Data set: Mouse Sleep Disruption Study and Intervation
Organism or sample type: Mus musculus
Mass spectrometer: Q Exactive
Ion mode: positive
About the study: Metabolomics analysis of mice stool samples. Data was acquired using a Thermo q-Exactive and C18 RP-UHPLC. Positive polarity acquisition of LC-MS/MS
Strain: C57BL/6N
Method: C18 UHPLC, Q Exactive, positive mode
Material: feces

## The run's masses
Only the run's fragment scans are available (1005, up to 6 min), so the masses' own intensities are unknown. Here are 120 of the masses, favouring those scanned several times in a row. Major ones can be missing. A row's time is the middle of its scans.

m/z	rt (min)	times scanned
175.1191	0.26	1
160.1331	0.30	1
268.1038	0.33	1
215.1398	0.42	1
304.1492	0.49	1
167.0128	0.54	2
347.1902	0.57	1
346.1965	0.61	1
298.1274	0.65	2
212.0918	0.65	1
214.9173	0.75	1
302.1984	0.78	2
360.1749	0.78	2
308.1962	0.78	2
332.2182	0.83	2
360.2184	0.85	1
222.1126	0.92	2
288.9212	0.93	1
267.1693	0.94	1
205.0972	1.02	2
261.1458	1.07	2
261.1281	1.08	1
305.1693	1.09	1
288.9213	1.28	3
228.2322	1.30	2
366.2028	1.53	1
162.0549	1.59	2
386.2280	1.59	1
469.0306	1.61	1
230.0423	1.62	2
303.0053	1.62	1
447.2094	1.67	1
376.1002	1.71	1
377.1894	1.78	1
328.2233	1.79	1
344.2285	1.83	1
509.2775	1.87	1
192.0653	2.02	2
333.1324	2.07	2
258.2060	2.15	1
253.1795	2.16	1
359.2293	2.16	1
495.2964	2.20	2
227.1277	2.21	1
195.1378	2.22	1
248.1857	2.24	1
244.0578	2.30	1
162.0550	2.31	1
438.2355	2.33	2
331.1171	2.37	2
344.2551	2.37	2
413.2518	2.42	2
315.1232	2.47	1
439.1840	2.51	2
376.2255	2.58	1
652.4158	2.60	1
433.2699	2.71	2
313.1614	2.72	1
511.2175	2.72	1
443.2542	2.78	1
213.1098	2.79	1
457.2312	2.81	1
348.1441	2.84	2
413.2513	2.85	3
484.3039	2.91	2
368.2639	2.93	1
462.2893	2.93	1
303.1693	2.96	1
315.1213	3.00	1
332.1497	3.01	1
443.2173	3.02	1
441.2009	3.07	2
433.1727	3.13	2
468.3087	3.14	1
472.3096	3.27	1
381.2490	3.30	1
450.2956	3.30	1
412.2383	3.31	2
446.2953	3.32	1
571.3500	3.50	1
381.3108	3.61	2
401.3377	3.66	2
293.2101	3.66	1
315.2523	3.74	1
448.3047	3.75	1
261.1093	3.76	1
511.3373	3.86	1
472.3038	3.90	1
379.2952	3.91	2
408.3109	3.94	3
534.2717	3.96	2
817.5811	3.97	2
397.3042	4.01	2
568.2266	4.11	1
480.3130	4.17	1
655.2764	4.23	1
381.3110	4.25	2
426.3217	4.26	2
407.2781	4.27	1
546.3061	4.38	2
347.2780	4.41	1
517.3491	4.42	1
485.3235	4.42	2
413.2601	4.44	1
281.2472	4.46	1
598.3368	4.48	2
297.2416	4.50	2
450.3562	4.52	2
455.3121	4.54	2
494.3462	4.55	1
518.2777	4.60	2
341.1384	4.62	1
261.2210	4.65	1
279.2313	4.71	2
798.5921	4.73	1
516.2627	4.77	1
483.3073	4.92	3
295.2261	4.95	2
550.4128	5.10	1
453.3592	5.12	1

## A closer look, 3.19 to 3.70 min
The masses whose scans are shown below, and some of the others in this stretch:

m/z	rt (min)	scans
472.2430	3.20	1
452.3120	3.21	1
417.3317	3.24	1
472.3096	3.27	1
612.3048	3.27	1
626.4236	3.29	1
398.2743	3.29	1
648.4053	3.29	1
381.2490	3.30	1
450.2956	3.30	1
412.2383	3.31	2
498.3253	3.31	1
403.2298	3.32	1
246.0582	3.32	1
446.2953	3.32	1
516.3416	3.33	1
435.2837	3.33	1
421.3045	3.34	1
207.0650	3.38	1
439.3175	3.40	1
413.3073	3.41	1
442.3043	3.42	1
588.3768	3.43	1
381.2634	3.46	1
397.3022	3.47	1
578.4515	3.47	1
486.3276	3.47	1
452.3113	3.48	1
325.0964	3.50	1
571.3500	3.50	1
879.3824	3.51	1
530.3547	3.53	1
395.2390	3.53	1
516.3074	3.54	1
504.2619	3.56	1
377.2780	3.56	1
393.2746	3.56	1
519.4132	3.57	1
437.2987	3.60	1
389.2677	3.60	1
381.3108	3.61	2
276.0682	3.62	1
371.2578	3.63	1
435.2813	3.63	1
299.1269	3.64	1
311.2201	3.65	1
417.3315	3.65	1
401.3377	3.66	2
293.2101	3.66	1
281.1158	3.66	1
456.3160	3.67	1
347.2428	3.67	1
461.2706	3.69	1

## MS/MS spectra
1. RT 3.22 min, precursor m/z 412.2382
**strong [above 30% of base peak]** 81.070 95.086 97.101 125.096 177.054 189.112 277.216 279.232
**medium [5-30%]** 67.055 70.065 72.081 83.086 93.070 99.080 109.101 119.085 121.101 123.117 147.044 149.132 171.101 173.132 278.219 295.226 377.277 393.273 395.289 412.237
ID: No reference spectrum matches. No formula scored well. Fragments with one fitting formula: 173.132 C13H17+, 149.132 C11H17+, 123.117 C9H15+, 121.101 C9H13+, 119.085 C9H11+, 109.101 C8H13+, 97.101 C7H13+, 95.086 C7H11+, 93.070 C7H9+, 83.086 C6H11+, 81.070 C6H9+, 72.081 C4H10N+, 70.065 C4H8N+, 67.055 C5H7+.

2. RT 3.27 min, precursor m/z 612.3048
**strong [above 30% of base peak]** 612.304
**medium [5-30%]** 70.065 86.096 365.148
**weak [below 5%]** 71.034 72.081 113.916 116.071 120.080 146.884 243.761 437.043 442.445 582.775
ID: Ion formula probably C34H43N3NaO6+. This ion alone may not settle the call. (p = 0.73).
Peak assignments: 70.065 C4H8N+; 72.081 C4H10N+; 86.096 C5H12N+; 116.071 C5H10NO2+; 120.080 C8H10N+; 612.304 C34H43N3NaO6+ precursor

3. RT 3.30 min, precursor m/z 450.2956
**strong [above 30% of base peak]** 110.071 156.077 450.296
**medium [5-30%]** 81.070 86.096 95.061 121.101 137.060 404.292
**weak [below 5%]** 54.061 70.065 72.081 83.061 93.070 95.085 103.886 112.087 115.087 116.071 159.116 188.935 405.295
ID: Ion formula probably C24H40N3O5+. (p = 0.58).
Peak assignments: 70.065 C4H8N+; 72.081 C4H10N+; 81.070 C6H9+; 83.061 C4H7N2+; 86.096 C5H12N+; 95.061 C5H7N2+; 95.085 C7H11+; 110.071 C5H8N3+; 112.087 C5H10N3+; 116.071 C5H10NO2+; 121.101 C9H13+; 137.060 C8H9O2+; 156.077 C6H10N3O2+; 159.116 C12H15+; 404.292 C23H38N3O3+ (loss of CH2O2); 450.296 C24H40N3O5+ precursor

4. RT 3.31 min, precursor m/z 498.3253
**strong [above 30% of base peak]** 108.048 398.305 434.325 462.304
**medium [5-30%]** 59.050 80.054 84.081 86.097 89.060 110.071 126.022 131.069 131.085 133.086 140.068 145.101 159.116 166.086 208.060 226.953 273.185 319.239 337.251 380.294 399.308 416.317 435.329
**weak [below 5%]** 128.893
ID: C27H48NO5S+; most likely C27H47NO5S as [M+H]+. No structure assigned. (p = 0.79).
Peak assignments: 59.050 C3H7O+; 84.081 C5H10N+; 86.097 C5H12N+; 108.048 C3H10NOS+; 126.022 C2H8NO3S+; 131.069 C6H11O3+; 131.085 C10H11+; 145.101 C11H13+; 159.116 C12H15+; 166.086 C9H12NO2+; 208.060 C10H10NO4+; 273.185 C18H25O2+; 337.251 C24H33O+; 380.294 C26H38NO+; 398.305 C26H40NO2+; 416.317 C26H42NO3+; 434.325 C26H44NO4+ (loss of CH4OS); 462.304 C27H44NO3S+ (loss of 2 H2O)
Possible structures for C27H47NO5S [M+H]+ (probability): CC(CCC(=O)NCCS(C)=O)C1CCC2C3C(O)CC4CC(O)CCC4(C)C3CC(O)C12C (0.17); CC(CCC(=O)NCCS(C)=O)C1CCC2C3C(O)C(O)C4CC(O)CCC4(C)C3CCC12C (in silico) (0.12); other (0.71)

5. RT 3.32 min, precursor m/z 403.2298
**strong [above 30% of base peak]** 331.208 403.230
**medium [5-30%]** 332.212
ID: Ion formula probably C18H36NaO8+. (p = 0.50).
Peak assignments: 331.208 C15H32NaO6+ (loss of C3H4O2); 403.230 C18H36NaO8+ precursor

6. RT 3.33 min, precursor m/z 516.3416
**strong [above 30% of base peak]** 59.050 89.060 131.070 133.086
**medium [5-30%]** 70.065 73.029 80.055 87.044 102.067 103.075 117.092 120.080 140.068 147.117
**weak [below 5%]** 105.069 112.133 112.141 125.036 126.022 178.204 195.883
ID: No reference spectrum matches. No formula scored well. Fragments with one fitting formula: 147.117 C11H15+, 131.070 C6H11O3+, 120.080 C8H10N+, 117.092 C6H13O2+, 89.060 C4H9O2+, 87.044 C4H7O2+, 73.029 C3H5O2+, 70.065 C4H8N+, 59.050 C3H7O+.

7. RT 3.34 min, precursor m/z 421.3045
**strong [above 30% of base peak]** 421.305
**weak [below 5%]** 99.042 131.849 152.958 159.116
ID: Ion formula probably C24H41N2O4+. A better scan would help confirm this.

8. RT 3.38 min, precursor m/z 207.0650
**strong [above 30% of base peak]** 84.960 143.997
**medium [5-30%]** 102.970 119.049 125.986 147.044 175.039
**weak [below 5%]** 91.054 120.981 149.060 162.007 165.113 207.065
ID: Likely calcium adduct ion: CaC5H15N2O4+. (p = 0.87)

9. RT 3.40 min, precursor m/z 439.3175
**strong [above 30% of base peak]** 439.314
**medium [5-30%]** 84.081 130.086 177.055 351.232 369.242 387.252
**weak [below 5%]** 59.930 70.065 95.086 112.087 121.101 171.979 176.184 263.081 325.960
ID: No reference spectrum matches. No formula scored well. Fragments with one fitting formula: 121.101 C9H13+, 95.086 C7H11+, 84.081 C5H10N+, 70.065 C4H8N+.

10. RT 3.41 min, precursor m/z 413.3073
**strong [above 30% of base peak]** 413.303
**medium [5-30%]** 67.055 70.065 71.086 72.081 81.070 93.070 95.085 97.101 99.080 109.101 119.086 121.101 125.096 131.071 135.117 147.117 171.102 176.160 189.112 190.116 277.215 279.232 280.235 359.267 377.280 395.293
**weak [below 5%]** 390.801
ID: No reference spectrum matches. No formula scored well. Fragments with one fitting formula: 171.102 C9H15O3+, 147.117 C11H15+, 135.117 C10H15+, 131.071 C6H11O3+, 121.101 C9H13+, 119.086 C9H11+, 109.101 C8H13+, 99.080 C6H11O+, 97.101 C7H13+, 95.085 C7H11+, 93.070 C7H9+, 81.070 C6H9+, 72.081 C4H10N+, 71.086 C5H11+, 70.065 C4H8N+, 67.055 C5H7+.

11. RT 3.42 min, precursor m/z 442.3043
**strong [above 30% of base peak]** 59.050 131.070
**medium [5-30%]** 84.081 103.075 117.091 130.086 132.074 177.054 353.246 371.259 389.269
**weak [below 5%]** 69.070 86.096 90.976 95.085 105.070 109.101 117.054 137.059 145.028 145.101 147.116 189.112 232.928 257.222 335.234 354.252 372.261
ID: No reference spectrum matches. No formula scored well. Fragments with one fitting formula: 131.070 C6H11O3+, 103.075 C5H11O2+, 84.081 C5H10N+, 59.050 C3H7O+.

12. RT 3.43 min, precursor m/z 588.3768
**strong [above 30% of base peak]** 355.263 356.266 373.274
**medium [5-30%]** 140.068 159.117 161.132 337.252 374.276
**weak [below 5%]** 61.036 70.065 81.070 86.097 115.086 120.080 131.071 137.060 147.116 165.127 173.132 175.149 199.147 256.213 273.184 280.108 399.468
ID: Ion formula probably C30H54NO10+. Some main peaks are unassigned, so the spectrum may be mixed.

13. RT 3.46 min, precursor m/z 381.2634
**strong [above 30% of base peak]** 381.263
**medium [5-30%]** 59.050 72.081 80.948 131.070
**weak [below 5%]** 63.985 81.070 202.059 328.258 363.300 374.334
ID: Ion formula probably C22H37O5+. (p = 0.57).
Peak assignments: 59.050 C3H7O+; 81.070 C6H9+; 131.070 C6H11O3+; 381.263 C22H37O5+ precursor
Possible structures for C22H36O5 [M+H]+ (probability): CC1(C)OCC(CO)(C2CCC3C(=CCC4C3CCC(O)C4(C)CO)C2)O1 (0.17); Limaprost, CCCCC(C)CC(O)C=CC1C(O)CC(=O)C1CCCCC=CC(=O)O (0.06); COCOC1CC2CCC(=O)CC2C2(C)CCC3OC(C)(C)OCC3(C)C12 (0.03); other (0.74)

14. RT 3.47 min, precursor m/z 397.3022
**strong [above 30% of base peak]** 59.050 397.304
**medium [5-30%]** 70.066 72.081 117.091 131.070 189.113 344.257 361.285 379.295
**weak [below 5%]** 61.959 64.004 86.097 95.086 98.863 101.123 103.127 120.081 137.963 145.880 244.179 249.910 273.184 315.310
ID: Ion formula probably C20H42N2NaO4+. This ion alone may not settle the call. (p = 0.74).
Peak assignments: 59.050 C3H7O+; 70.066 C4H8N+; 72.081 C4H10N+; 86.097 C5H12N+; 95.086 C7H11+; 117.091 C6H13O2+; 120.081 C8H10N+; 131.070 C6H11O3+; 189.113 C9H17O4+; 379.295 C20H40N2NaO3+ (loss of H2O); 397.304 C20H42N2NaO4+ precursor

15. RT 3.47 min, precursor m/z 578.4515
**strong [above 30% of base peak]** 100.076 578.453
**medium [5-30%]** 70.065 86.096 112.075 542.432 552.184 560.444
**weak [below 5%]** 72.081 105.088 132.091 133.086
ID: C33H60N3O5+; most likely C33H59N3O5 as [M+H]+. No structure assigned. (p = 0.85).
Peak assignments: 70.065 C4H8N+; 72.081 C4H10N+; 86.096 C5H12N+; 100.076 C5H10NO+; 112.075 C6H10NO+; 542.432 C33H56N3O3+ (loss of 2 H2O); 560.444 C33H58N3O4+ (loss of H2O); 578.453 C33H60N3O5+ precursor
Possible structures for C33H59N3O5 [M+H]+ (probability): CC(=O)NCCCCNCCCNC(=O)CCC(C)C1CCC2C3C(O)C(O)C4CC(O)CCC4(C)C3CCC12C (0.19); N-acetyl-spermidine-CA, CC(=O)NCCCCNCCCNC(=O)CCC(C)C1CCC2C3C(O)CC4CC(O)CCC4(C)C3CC(O)C12C (0.14); CC(=O)NCCCNCCCCNC(=O)CCC(C)C1CCC2C3C(O)CC4CC(O)CCC4(C)C3CC(O)C12C (in silico) (0.04); other (0.63)

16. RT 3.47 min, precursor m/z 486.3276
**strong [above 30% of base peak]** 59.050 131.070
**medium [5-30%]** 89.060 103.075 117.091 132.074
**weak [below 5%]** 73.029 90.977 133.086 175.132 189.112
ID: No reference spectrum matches. Ranked ion formulas (unconfirmed): C22H48NO10+, score 0.41. Fragments with one fitting formula: 103.075 C5H11O2+, 89.060 C4H9O2+, 59.050 C3H7O+.

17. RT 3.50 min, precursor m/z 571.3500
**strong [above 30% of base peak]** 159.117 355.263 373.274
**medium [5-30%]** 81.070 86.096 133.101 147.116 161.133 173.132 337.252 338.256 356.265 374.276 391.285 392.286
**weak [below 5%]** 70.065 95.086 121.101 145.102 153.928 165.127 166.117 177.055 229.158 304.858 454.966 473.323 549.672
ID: C30H51O10+; most likely C30H50O10 as [M+H]+. No structure assigned. Some main peaks are unassigned, so the spectrum may be mixed.

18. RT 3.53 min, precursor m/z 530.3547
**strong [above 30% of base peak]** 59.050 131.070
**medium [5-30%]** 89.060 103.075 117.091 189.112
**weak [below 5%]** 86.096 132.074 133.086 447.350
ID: Ion formula probably C24H52NO11+. (p = 0.61).
Peak assignments: 59.050 C3H7O+; 89.060 C4H9O2+; 103.075 C5H11O2+; 117.091 C6H13O2+; 131.070 C6H11O3+; 189.112 C9H17O4+

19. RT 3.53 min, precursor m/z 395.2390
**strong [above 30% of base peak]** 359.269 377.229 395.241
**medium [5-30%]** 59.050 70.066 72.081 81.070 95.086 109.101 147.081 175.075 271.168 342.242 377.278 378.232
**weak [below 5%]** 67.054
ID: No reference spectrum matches. No formula scored well. Losses from the precursor: H2O to 377.229. Fragments with one fitting formula: 109.101 C8H13+, 95.086 C7H11+, 81.070 C6H9+, 72.081 C4H10N+, 70.066 C4H8N+, 67.054 C5H7+, 59.050 C3H7O+.

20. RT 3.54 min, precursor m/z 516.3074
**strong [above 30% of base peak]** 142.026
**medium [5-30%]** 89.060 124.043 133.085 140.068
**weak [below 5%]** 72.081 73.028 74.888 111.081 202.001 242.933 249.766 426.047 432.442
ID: Ion formula probably C26H47NO7P+. (p = 0.74).
Peak assignments: 72.081 C4H10N+; 73.028 C3H5O2+; 111.081 C7H11O+; 142.026 C2H9NO4P+
Possible structures for C26H46NO7P [M+H]+ (probability): AKML C, CC1CCCC=CCCCCCCCCC(O)CC=CC(OP(=O)(O)OCCN)CC=CC(=O)O1 (0.17); other (0.83)

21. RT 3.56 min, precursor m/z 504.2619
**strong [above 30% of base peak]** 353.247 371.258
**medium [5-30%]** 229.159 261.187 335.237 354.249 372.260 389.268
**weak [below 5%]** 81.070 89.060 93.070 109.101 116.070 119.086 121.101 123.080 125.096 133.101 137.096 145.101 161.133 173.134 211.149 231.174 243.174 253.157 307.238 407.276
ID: Composition C24H42NO8S+; not identified further.

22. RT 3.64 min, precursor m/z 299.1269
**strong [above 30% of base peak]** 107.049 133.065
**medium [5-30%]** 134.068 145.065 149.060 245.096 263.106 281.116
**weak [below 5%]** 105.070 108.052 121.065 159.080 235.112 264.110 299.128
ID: C18H18O4, seen as [M+H]+. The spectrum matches Enterolactone, O=C1OCC(Cc2cccc(O)c2)C1Cc1cccc(O)c1 (MSI level 2).
Peak assignments: 105.070 C8H9+; 107.049 C7H7O+ (*Cc1cccc(O)c1); 121.065 C8H9O+; 133.065 C9H9O+; 145.065 C10H9O+; 149.060 C9H9O2+; 159.080 C11H11O+; 235.112 C17H15O+ (loss of CH2O2 + H2O); 245.096 C18H13O+ (loss of 3 H2O); 263.106 C18H15O2+ (loss of 2 H2O); 281.116 C18H17O3+ (loss of H2O); 299.128 C18H19O4+ precursor

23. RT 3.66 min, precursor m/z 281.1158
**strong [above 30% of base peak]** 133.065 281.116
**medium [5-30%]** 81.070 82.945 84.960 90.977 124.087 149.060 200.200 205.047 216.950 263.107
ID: Appears at about the same time as scan 22, and together they fit one molecule, C18H18O4, as [M+H]+ there and [M+H-H2O]+ here. The ion is then C18H17O3+.
Peak assignments: 81.070 C6H9+; 133.065 C9H9O+; 149.060 C9H9O2+; 263.107 C18H15O2+ (loss of H2O); 281.116 C18H17O3+ precursor

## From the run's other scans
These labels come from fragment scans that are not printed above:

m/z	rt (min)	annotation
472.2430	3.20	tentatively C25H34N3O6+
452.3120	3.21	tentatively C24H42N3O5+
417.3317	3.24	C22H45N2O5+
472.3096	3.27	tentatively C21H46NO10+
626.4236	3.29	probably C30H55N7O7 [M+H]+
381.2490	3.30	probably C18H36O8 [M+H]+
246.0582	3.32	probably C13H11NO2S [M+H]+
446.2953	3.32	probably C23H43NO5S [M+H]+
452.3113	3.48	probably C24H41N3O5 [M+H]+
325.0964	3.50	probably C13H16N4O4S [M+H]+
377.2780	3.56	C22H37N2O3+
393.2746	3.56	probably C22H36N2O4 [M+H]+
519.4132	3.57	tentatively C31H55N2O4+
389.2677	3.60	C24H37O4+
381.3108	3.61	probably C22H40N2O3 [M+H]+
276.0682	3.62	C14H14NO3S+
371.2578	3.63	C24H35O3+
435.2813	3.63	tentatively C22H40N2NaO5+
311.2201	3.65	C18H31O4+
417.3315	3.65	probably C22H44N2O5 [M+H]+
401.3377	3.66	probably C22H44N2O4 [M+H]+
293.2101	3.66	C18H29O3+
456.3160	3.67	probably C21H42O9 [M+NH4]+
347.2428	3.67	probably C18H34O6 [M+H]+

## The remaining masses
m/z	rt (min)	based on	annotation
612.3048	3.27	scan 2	tentatively C34H43N3NaO6+
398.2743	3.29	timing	probably [M+NH4]+ of the molecule that gives 381.2490 (C18H36O8)
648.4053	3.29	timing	probably [M+Na]+ of the molecule that gives 626.4236 (C30H55N7O7)
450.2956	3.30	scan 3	tentatively C24H40N3O5+
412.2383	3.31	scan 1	no label
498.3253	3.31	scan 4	probably C27H47NO5S [M+H]+
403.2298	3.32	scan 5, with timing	probably [M+Na]+ of the molecule that gives 381.2490 (C18H36O8)
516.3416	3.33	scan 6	no label
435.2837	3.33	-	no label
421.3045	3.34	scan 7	tentatively C24H41N2O4+
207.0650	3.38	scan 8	probably a calcium adduct ion
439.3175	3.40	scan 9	no label
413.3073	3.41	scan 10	no label
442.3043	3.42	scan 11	no label
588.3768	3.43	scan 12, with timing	probably [M+NH4]+ of the molecule that gives 571.3500 (C30H50O10)
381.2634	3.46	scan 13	tentatively C22H37O5+
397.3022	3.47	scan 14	tentatively C20H42N2NaO4+
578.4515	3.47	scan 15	probably C33H59N3O5 [M+H]+
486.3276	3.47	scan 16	no label
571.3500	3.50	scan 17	probably C30H50O10 [M+H]+ (the spectrum may be mixed)
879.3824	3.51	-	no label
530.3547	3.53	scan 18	tentatively C24H52NO11+
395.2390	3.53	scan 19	no label
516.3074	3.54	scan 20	tentatively C26H47NO7P+
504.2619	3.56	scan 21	probably C24H42NO8S+
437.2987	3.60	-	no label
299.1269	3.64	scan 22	putatively Enterolactone, C18H18O4 [M+H]+
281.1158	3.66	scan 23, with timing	probably [M+H-H2O]+ of the molecule that gives 299.1269 (putatively Enterolactone)
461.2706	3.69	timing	probably [M+Na]+ of the molecule that gives 456.3160 (C21H42O9)

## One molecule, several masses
- At 3.29 min, 2 masses probably come from one molecule, C30H55N7O7: 626.4236 [M+H]+ and 648.4053 [M+Na]+.
- At 3.30 min, 3 masses probably come from one molecule, C18H36O8: 381.2490 [M+H]+, 403.2298 [M+Na]+ and 398.2743 [M+NH4]+.
- At 3.50 min, 2 masses probably come from one molecule, C30H50O10: 571.3500 [M+H]+ and 588.3768 [M+NH4]+.
- At 3.64 min, 2 masses probably come from one molecule, putatively Enterolactone (C18H18O4): 299.1269 [M+H]+ and 281.1158 [M+H-H2O]+.
- At 3.67 min, 2 masses probably come from one molecule, C21H42O9: 456.3160 [M+NH4]+ and 461.2706 [M+Na]+.